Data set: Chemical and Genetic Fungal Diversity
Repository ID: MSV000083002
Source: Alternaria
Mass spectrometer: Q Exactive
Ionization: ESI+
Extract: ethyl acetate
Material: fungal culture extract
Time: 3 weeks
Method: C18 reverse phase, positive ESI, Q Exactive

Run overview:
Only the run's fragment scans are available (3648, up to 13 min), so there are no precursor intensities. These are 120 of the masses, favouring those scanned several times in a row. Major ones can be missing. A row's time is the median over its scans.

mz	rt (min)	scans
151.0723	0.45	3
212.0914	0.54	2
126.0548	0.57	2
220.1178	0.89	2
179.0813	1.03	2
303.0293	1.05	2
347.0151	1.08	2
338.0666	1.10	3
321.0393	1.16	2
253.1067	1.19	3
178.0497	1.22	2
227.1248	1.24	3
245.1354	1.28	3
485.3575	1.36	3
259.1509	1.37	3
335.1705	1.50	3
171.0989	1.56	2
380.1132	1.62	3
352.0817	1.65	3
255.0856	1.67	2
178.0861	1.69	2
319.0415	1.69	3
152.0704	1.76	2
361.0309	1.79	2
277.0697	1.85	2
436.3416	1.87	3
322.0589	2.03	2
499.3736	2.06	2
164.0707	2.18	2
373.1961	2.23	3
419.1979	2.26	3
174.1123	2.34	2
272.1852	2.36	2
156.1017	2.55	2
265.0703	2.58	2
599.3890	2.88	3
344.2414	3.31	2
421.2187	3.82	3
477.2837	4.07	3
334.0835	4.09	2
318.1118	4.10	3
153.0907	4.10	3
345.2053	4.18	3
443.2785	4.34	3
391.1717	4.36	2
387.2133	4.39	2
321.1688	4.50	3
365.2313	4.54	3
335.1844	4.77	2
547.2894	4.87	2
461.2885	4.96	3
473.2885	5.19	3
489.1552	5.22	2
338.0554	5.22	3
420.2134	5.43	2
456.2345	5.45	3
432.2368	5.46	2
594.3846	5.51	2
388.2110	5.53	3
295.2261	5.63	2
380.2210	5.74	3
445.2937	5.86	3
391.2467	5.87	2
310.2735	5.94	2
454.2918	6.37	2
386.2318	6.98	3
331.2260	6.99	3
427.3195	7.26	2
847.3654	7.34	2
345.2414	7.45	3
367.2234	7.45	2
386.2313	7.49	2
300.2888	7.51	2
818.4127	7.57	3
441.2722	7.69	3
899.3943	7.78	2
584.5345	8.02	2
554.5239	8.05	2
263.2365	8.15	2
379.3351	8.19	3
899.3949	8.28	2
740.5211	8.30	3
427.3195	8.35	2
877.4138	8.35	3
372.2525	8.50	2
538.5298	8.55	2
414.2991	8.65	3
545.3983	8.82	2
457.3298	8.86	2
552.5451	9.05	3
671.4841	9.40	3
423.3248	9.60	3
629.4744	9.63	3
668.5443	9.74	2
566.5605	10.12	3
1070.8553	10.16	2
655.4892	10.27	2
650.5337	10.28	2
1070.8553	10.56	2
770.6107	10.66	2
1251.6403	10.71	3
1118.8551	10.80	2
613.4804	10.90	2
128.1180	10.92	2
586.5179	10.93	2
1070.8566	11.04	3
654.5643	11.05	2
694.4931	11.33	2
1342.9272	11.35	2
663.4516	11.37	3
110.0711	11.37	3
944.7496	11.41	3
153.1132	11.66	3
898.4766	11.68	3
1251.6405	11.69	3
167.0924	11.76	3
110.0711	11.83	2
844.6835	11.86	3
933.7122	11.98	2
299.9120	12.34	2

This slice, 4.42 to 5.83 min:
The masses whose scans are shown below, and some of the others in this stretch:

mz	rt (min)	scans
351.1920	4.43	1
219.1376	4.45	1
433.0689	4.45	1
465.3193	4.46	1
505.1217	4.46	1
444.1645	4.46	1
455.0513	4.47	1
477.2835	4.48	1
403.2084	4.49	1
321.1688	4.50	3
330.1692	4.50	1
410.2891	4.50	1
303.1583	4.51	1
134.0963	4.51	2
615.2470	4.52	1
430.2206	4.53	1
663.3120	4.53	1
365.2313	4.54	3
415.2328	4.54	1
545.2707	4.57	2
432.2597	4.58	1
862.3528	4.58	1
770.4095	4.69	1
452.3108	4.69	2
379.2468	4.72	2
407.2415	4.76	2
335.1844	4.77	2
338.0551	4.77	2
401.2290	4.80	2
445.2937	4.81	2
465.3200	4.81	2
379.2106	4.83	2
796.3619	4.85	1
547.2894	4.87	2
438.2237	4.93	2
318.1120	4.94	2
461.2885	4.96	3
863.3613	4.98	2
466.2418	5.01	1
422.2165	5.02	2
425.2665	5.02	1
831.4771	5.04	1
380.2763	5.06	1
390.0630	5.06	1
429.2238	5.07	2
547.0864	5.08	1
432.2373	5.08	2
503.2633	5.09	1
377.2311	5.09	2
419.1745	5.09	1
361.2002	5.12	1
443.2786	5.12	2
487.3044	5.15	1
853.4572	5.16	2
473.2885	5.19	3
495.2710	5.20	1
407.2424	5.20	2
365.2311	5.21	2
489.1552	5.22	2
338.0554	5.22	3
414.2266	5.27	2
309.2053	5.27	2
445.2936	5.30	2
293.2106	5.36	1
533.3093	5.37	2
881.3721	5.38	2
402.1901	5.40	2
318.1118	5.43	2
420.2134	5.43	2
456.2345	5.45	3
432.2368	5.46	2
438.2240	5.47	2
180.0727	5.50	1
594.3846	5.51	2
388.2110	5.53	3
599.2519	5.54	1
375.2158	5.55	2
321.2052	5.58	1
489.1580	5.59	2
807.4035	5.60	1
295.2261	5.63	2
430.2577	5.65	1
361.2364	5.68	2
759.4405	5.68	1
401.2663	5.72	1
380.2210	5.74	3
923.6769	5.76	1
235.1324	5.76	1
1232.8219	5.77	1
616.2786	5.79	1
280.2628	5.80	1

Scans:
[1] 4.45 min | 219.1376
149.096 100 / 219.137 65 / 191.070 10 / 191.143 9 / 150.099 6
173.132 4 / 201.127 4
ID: Ion formula C14H19O2+; adduct and structure open.
Assigned peaks: 149.096 C10H13O+ (loss of C4H6O) | 173.132 C13H17+ (loss of CH2O2) | 191.143 C13H19O+ (loss of CO) | 201.127 C14H17O+ (loss of H2O) | 219.137 C14H19O2+ (precursor)

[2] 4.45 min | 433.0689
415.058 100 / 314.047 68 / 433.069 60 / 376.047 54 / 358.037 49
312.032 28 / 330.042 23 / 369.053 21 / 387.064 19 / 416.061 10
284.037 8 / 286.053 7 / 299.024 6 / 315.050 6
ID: Reads as iron adduct ion (FeC18H21N2O7+).

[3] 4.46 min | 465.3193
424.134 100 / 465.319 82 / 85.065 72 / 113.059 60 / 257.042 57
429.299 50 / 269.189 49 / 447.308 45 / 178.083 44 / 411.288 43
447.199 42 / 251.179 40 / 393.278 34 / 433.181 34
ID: C27H45O6+; most likely C27H44O6 as [M+H]+. No structure assigned.
Assigned peaks: 85.065 C5H9O+ | 113.059 C6H9O2+ | 251.179 C19H23+ | 393.278 C27H37O2+ | 411.288 C27H39O3+ (loss of 3 H2O) | 429.299 C27H41O4+ (loss of 2 H2O) | 447.308 C27H43O5+ (loss of H2O) | 465.319 C27H45O6+ (precursor)

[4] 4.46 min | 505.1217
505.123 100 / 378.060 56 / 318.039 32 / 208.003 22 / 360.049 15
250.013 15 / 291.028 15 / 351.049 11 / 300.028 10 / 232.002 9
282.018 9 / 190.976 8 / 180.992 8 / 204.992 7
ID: Candidate ion formulas, none certain: C18H25N4O11S+ 0.18.

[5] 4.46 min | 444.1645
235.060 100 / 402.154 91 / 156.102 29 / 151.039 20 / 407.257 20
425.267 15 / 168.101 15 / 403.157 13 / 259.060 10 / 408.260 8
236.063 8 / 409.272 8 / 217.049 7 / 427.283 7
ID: C23H26NO8+; most likely C23H25NO8 as [M+H]+. No structure assigned.
Assigned peaks: 151.039 C8H7O3+ | 156.102 C8H14NO2+ | 168.101 C9H14NO2+ | 217.049 C12H9O4+ | 235.060 C12H11O5+ | 259.060 C14H11O5+ | 402.154 C21H24NO7+ (loss of C2H2O)

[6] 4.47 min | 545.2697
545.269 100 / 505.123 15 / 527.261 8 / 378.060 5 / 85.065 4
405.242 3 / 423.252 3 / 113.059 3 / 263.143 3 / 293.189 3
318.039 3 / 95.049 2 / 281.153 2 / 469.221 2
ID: C28H42NaO9+; most likely C28H42O9 as [M+Na]+. No structure assigned.
Assigned peaks: 85.065 C5H9O+ | 95.049 C6H7O+ | 113.059 C6H9O2+ | 263.143 C19H19O+ | 281.153 C19H21O2+ | 293.189 C21H25O+ | 405.242 C27H33O3+ | 423.252 C27H35O4+ | 527.261 C28H40NaO8+ (loss of H2O) | 545.269 C28H42NaO9+ (precursor)

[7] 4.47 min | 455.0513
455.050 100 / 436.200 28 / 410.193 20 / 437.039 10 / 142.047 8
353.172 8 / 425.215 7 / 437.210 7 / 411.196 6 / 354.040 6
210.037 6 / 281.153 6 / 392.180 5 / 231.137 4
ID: Tentative composition C19H16N2NaO8S+. This ion alone may not settle the call.

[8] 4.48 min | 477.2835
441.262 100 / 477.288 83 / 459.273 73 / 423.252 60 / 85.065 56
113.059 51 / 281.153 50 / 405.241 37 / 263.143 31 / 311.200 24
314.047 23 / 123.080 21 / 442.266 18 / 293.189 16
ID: Precursor loses H2O to 459.273, 2 H2O to 441.262, 3 H2O to 423.252. Low-mass fragments fit 123.080 C8H11O+, 113.059 C6H9O2+, 85.065 C5H9O+.

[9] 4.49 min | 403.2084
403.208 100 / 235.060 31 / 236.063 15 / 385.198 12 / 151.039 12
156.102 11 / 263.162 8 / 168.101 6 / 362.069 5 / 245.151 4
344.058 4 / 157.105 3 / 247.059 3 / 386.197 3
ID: C21H32NaO6+; most likely C21H32O6 as [M+Na]+. No structure assigned.
Assigned peaks: 151.039 C8H7O3+ | 235.060 C12H11O5+ | 245.151 C14H22NaO2+ | 263.162 C14H24NaO3+ | 385.198 C21H30NaO5+ (loss of H2O) | 403.208 C21H32NaO6+ (precursor)

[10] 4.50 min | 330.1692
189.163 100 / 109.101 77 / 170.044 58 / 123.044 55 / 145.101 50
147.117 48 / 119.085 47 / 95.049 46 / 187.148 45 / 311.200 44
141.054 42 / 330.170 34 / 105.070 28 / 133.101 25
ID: Ion formula C19H24NO4+; adduct and structure open.
Assigned peaks: 95.049 C6H7O+ | 105.070 C8H9+ | 109.101 C8H13+ | 119.085 C9H11+ | 123.044 C7H7O2+ | 133.101 C10H13+ | 141.054 C7H9O3+ | 145.101 C11H13+ | 147.117 C11H15+ | 170.044 C7H8NO4+ | 187.148 C14H19+ | 189.163 C14H21+ | 330.170 C19H24NO4+ (precursor)

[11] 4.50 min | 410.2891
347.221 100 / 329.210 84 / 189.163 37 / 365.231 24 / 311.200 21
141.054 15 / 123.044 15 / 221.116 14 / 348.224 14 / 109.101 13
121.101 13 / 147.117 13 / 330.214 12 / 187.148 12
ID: C23H40NO5+; most likely C23H36O5 as [M+NH4]+. No structure assigned. Likely class: Prenol lipids.
Assigned peaks: 109.101 C8H13+ | 123.044 C7H7O2+ | 141.054 C7H9O3+ | 147.117 C11H15+ | 187.148 C14H19+ | 189.163 C14H21+ | 221.116 C13H17O3+ | 311.200 C21H27O2+ | 329.210 C21H29O3+ | 347.221 C21H31O4+ | 365.231 C21H33O5+ (loss of C2H7N)

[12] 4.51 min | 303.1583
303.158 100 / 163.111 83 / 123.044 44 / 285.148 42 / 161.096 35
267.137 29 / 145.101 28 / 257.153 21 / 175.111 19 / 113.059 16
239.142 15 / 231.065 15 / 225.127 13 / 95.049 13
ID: Ion formula C18H23O4+; adduct and structure open.
Assigned peaks: 95.049 C6H7O+ | 113.059 C6H9O2+ | 123.044 C7H7O2+ | 145.101 C11H13+ | 161.096 C11H13O+ | 163.111 C11H15O+ | 175.111 C12H15O+ | 225.127 C16H17O+ (loss of C2H6O3) | 231.065 C13H11O4+ (loss of C5H12) | 239.142 C17H19O+ (loss of CH2O2 + H2O) | 257.153 C17H21O2+ (loss of CH2O2) | 267.137 C18H19O2+ (loss of 2 H2O) | 285.148 C18H21O3+ (loss of H2O) | 303.158 C18H23O4+ (precursor)

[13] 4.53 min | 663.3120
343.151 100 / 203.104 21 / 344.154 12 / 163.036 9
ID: Ion formula C36H48NaO10+; adduct and structure open.
Assigned peaks: 163.036 C7H8NaO3+ | 203.104 C11H16NaO2+ | 343.151 C18H24NaO5+

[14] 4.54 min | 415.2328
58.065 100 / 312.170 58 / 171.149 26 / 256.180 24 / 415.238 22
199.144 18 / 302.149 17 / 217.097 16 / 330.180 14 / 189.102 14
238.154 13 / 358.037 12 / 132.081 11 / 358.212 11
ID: Neutral formula C22H30N4O4 ([M+H]+); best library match Tentoxin, SMILES N1(C)C(=O)CNC(=O)C(=Cc2ccccc2)N(C)C(=O)C(CC(C)C)NC(=O)C1C. A positional isomer or stereoisomer could give the same spectrum. Class: Carboxylic acids and derivatives.
Assigned peaks: 58.065 C3H8N+ | 132.081 C9H10N+ | 171.149 C9H19N2O+ | 189.102 C11H13N2O+ | 199.144 C10H19N2O2+ | 217.097 C12H13N2O2+ | 238.154 C12H20N3O2+ | 256.180 C16H22N3+ | 302.149 C16H20N3O3+ | 312.170 C18H22N3O2+ | 330.180 C18H24N3O3+ (loss of C4H7NO) | 358.212 C20H28N3O3+ (loss of C2H3NO)

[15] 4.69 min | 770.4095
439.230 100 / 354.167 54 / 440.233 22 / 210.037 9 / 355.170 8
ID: Tentative composition C42H60NO12+. This ion alone may not settle the call.
Assigned peaks: 354.167 C18H26O7+• | 439.230 C23H35O8+

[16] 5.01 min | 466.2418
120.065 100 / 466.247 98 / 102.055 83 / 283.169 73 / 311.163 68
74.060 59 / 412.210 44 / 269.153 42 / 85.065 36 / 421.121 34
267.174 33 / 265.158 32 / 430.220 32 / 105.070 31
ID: Precursor loses 2 H2O to 430.220, 3 H2O to 412.210. Candidate ion formulas, none certain: C24H36NO8+ 0.78. Assuming C24H36NO8+: fragment formulas: 430.220 C24H32NO6+, 412.210 C24H30NO5+, 283.169 C19H23O2+, 269.153 C18H21O2+, 267.174 C19H23O+, 120.065 C4H10NO3+, 105.070 C8H9+, 102.055 C4H8NO2+, 85.065 C5H9O+, 74.060 C3H8NO+.

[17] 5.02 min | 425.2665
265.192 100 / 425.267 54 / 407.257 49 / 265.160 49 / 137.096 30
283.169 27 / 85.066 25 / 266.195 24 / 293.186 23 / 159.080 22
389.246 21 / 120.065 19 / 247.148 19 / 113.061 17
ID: Tentative composition C27H37O4+. A better scan would help confirm this.

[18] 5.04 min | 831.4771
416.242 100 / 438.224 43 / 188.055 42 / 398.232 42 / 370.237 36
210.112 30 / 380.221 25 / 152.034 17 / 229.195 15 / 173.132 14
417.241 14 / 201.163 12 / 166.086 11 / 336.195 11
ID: Tentative composition C48H67N2O10+.
Assigned peaks: 152.034 C7H6NO3+ | 166.086 C9H12NO2+ | 173.132 C13H17+ | 188.055 C7H10NO5+ | 201.163 C15H21+ | 210.112 C11H16NO3+ | 229.195 C17H25+ | 336.195 C22H26NO2+ | 370.237 C23H32NO3+ | 380.221 C24H30NO3+ | 398.232 C24H32NO4+ | 416.242 C24H34NO5+ | 417.241 C28H33O3+ | 438.224 C23H34O8+•

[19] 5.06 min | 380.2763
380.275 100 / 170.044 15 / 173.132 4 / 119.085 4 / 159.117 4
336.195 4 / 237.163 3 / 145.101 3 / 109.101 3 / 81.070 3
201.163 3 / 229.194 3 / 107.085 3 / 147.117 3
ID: Low-mass fragments fit 173.132 C13H17+, 159.117 C12H15+, 147.117 C11H15+, 145.101 C11H13+, 119.085 C9H11+, 109.101 C8H13+, 107.085 C8H11+, 81.070 C6H9+.

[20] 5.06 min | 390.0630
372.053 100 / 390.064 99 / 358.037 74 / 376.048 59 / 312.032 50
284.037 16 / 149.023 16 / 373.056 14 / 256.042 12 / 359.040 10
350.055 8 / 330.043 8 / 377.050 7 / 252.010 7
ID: C18H16NO7S+; most likely C18H15NO7S as [M+H]+. No structure assigned.
Assigned peaks: 149.023 C8H5O3+ | 256.042 C14H10NO2S+ | 284.037 C15H10NO3S+ | 312.032 C16H10NO4S+ (loss of C2H6O3) | 330.043 C16H12NO5S+ (loss of C2H4O2) | 358.037 C17H12NO6S+ (loss of CH4O) | 372.053 C18H14NO6S+ (loss of H2O) | 376.048 C17H14NO7S+ (loss of CH2) | 390.064 C18H16NO7S+ (precursor)

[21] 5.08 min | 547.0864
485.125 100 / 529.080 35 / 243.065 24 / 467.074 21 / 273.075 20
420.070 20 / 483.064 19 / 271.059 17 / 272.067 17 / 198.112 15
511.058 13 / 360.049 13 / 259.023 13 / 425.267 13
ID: Ion formula C28H19O12+; adduct and structure open. A better scan would help confirm this.

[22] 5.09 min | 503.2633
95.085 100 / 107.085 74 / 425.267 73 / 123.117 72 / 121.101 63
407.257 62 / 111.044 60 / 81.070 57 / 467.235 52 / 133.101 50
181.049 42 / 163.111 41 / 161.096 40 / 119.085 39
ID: Tentative composition C28H39O8+.
Assigned peaks: 81.070 C6H9+ | 95.085 C7H11+ | 107.085 C8H11+ | 111.044 C6H7O2+ | 119.085 C9H11+ | 123.117 C9H15+ | 133.101 C10H13+ | 161.096 C11H13O+ | 163.111 C11H15O+ | 181.049 C9H9O4+ | 407.257 C27H35O3+ (loss of CH4O5) | 425.267 C27H37O4+ (loss of CH2O4)

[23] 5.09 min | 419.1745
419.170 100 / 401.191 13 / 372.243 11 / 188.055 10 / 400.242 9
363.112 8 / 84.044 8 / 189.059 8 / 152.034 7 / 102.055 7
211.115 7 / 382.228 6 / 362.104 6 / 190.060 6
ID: Precursor loses C4H8 to 363.112. Low-mass fragments fit 102.055 C4H8NO2+, 84.044 C4H6NO+. Commonly read as 84.044 (glutamate or glutamine fragment), though other structures fit.

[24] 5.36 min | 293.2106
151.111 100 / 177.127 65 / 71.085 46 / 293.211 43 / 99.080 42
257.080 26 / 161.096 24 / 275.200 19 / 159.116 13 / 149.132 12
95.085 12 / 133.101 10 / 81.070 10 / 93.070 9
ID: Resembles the [M+H]+ spectrum of FA 18:3;O (m/z 295.2268); the precursor differs by -H2. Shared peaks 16, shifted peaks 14. So [M+H]+ of C18H28O3. The formula is firmer than the structure.
Assigned peaks: 71.085 C5H11+ | 81.070 C6H9+ | 93.070 C7H9+ | 95.085 C7H11+ | 99.080 C6H11O+ | 133.101 C10H13+ | 149.132 C11H17+ | 151.111 C10H15O+ | 159.116 C12H15+ | 161.096 C11H13O+ | 177.127 C12H17O+ | 275.200 C18H27O2+ (loss of H2O) | 293.211 C18H29O3+ (precursor)

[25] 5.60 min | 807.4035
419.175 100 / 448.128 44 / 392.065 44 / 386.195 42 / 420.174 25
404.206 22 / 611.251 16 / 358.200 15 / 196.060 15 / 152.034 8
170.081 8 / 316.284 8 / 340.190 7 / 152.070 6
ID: Low-mass fragments fit 170.081 C8H12NO3+, 152.070 C8H10NO2+.

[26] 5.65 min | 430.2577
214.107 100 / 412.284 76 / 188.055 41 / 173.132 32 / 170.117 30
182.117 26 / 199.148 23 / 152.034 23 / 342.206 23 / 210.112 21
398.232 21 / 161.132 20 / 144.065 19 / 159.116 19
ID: C25H36NO5+; most likely C25H35NO5 as [M+H]+. No structure assigned.
Assigned peaks: 144.065 C6H10NO3+ | 152.034 C7H6NO3+ | 159.116 C12H15+ | 161.132 C12H17+ | 170.117 C9H16NO2+ | 173.132 C13H17+ | 182.117 C10H16NO2+ | 188.055 C7H10NO5+ | 199.148 C15H19+ | 210.112 C11H16NO3+ | 214.107 C10H16NO4+ | 342.206 C21H28NO3+ (loss of C4H8O2) | 398.232 C24H32NO4+ (loss of CH4O)

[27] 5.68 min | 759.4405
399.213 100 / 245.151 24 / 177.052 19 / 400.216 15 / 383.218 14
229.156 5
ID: Not annotated.

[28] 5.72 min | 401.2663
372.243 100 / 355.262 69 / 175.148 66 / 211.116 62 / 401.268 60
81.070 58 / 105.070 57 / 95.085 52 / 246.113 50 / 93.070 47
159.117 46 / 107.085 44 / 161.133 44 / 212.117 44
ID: Ion formula C25H37O4+; adduct and structure open. A better scan would help confirm this.
Assigned peaks: 81.070 C6H9+ | 93.070 C7H9+ | 95.085 C7H11+ | 105.070 C8H9+ | 107.085 C8H11+ | 159.117 C12H15+ | 161.133 C12H17+ | 175.148 C13H19+ | 355.262 C24H35O2+ (loss of CH2O2) | 401.268 C25H37O4+ (precursor)

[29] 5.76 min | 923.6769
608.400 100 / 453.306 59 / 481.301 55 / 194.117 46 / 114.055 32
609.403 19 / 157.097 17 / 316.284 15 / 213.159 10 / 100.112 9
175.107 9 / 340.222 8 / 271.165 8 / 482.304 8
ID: Low-mass fragments fit 157.097 C7H13N2O2+, 114.055 C5H8NO2+, 100.112 C6H14N+.

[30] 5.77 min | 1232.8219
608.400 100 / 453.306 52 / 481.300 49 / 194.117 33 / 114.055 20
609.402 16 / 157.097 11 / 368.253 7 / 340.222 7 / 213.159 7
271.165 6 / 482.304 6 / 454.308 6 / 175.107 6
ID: C62H110N11O14+; most likely C31H53N5O7 as [2M+NH4]+. No structure assigned. This ion alone may not settle the call.
Assigned peaks: 114.055 C5H8NO2+ | 157.097 C7H13N2O2+ | 175.107 C7H15N2O3+ | 194.117 C11H16NO2+ | 213.159 C11H21N2O2+ | 271.165 C13H23N2O4+ | 340.222 C17H30N3O4+ | 368.253 C19H34N3O4+

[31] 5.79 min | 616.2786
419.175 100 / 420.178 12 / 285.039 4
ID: Candidate ion formulas, none certain: C29H48NO9P2+ 0.19.

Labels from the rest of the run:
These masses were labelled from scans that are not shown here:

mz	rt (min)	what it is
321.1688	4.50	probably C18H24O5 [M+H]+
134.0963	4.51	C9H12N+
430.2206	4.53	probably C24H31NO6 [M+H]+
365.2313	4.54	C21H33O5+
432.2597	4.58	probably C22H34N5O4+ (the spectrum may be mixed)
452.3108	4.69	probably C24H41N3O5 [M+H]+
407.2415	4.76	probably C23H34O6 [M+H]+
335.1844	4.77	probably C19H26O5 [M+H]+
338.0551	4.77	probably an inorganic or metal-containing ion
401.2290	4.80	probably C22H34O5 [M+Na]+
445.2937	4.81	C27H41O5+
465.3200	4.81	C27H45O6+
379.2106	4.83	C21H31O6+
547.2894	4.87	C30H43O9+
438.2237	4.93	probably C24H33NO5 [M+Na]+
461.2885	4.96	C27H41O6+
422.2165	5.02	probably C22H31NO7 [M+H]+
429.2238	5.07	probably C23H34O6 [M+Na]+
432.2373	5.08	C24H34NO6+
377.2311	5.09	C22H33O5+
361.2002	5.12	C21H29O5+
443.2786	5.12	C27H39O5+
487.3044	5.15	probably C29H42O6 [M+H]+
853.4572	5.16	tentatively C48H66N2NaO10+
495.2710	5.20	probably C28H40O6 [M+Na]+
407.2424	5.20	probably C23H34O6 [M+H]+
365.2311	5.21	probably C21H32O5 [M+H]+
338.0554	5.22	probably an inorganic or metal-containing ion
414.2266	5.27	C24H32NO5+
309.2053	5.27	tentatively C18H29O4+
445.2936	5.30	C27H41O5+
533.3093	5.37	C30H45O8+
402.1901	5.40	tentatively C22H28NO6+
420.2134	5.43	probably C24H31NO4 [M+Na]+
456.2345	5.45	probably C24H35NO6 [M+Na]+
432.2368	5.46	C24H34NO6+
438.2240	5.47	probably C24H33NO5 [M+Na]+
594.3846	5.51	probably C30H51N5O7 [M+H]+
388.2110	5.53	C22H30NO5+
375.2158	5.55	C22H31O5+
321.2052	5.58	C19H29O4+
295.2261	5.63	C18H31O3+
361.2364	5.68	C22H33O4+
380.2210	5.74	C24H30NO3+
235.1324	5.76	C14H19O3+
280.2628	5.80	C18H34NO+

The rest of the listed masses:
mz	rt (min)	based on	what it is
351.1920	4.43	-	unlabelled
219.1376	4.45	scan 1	C14H19O2+
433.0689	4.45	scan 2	probably an iron adduct ion
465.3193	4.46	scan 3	probably C27H44O6 [M+H]+
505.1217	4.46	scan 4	unlabelled
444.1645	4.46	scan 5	probably C23H25NO8 [M+H]+
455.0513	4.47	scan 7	tentatively C19H16N2NaO8S+
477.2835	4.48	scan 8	unlabelled
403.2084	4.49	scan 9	probably C21H32O6 [M+Na]+
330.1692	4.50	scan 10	C19H24NO4+
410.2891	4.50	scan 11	probably C23H36O5 [M+NH4]+
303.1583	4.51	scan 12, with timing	probably [M+H-H2O]+ of the molecule that gives 321.1688 (C18H24O5)
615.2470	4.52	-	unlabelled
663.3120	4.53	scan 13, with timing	probably [2M+Na]+ of the molecule that gives 321.1688 (C18H24O5)
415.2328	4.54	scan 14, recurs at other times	putatively Tentoxin or an isomer, C22H30N4O4 [M+H]+ (perhaps background, or a peak's tail)
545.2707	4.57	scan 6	probably C28H42O9 [M+Na]+
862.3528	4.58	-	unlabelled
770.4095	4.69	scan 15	tentatively C42H60NO12+
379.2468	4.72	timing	probably [M+H]+ of the molecule that gives 401.2290 (C22H34O5)
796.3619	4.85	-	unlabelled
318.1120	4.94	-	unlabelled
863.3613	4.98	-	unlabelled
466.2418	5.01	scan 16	unlabelled
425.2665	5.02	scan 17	tentatively C27H37O4+
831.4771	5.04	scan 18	tentatively C48H67N2O10+
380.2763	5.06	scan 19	unlabelled
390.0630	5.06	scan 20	probably C18H15NO7S [M+H]+
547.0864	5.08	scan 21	probably C28H19O12+
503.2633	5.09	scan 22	tentatively C28H39O8+
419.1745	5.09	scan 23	unlabelled
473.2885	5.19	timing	probably [M+H]+ of the molecule that gives 495.2710 (C28H40O6)
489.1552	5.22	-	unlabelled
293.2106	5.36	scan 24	probably C18H28O3 [M+H]+
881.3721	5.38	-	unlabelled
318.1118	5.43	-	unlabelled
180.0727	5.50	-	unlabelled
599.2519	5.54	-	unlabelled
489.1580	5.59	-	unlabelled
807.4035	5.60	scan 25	unlabelled
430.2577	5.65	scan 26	probably C25H35NO5 [M+H]+
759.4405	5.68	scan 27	unlabelled
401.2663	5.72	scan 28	probably C25H37O4+
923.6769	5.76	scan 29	unlabelled
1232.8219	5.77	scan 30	probably C31H53N5O7 [2M+NH4]+
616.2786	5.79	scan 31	unlabelled

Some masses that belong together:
- At 4.50 min, 3 masses probably come from one molecule, C18H24O5: 321.1688 [M+H]+, 303.1583 [M+H-H2O]+ and 663.3120 [2M+Na]+.
- At 4.80 min, 2 masses probably come from one molecule, C22H34O5: 401.2290 [M+Na]+ and 379.2468 [M+H]+.
- At 5.20 min, 2 masses probably come from one molecule, C28H40O6: 495.2710 [M+Na]+ and 473.2885 [M+H]+.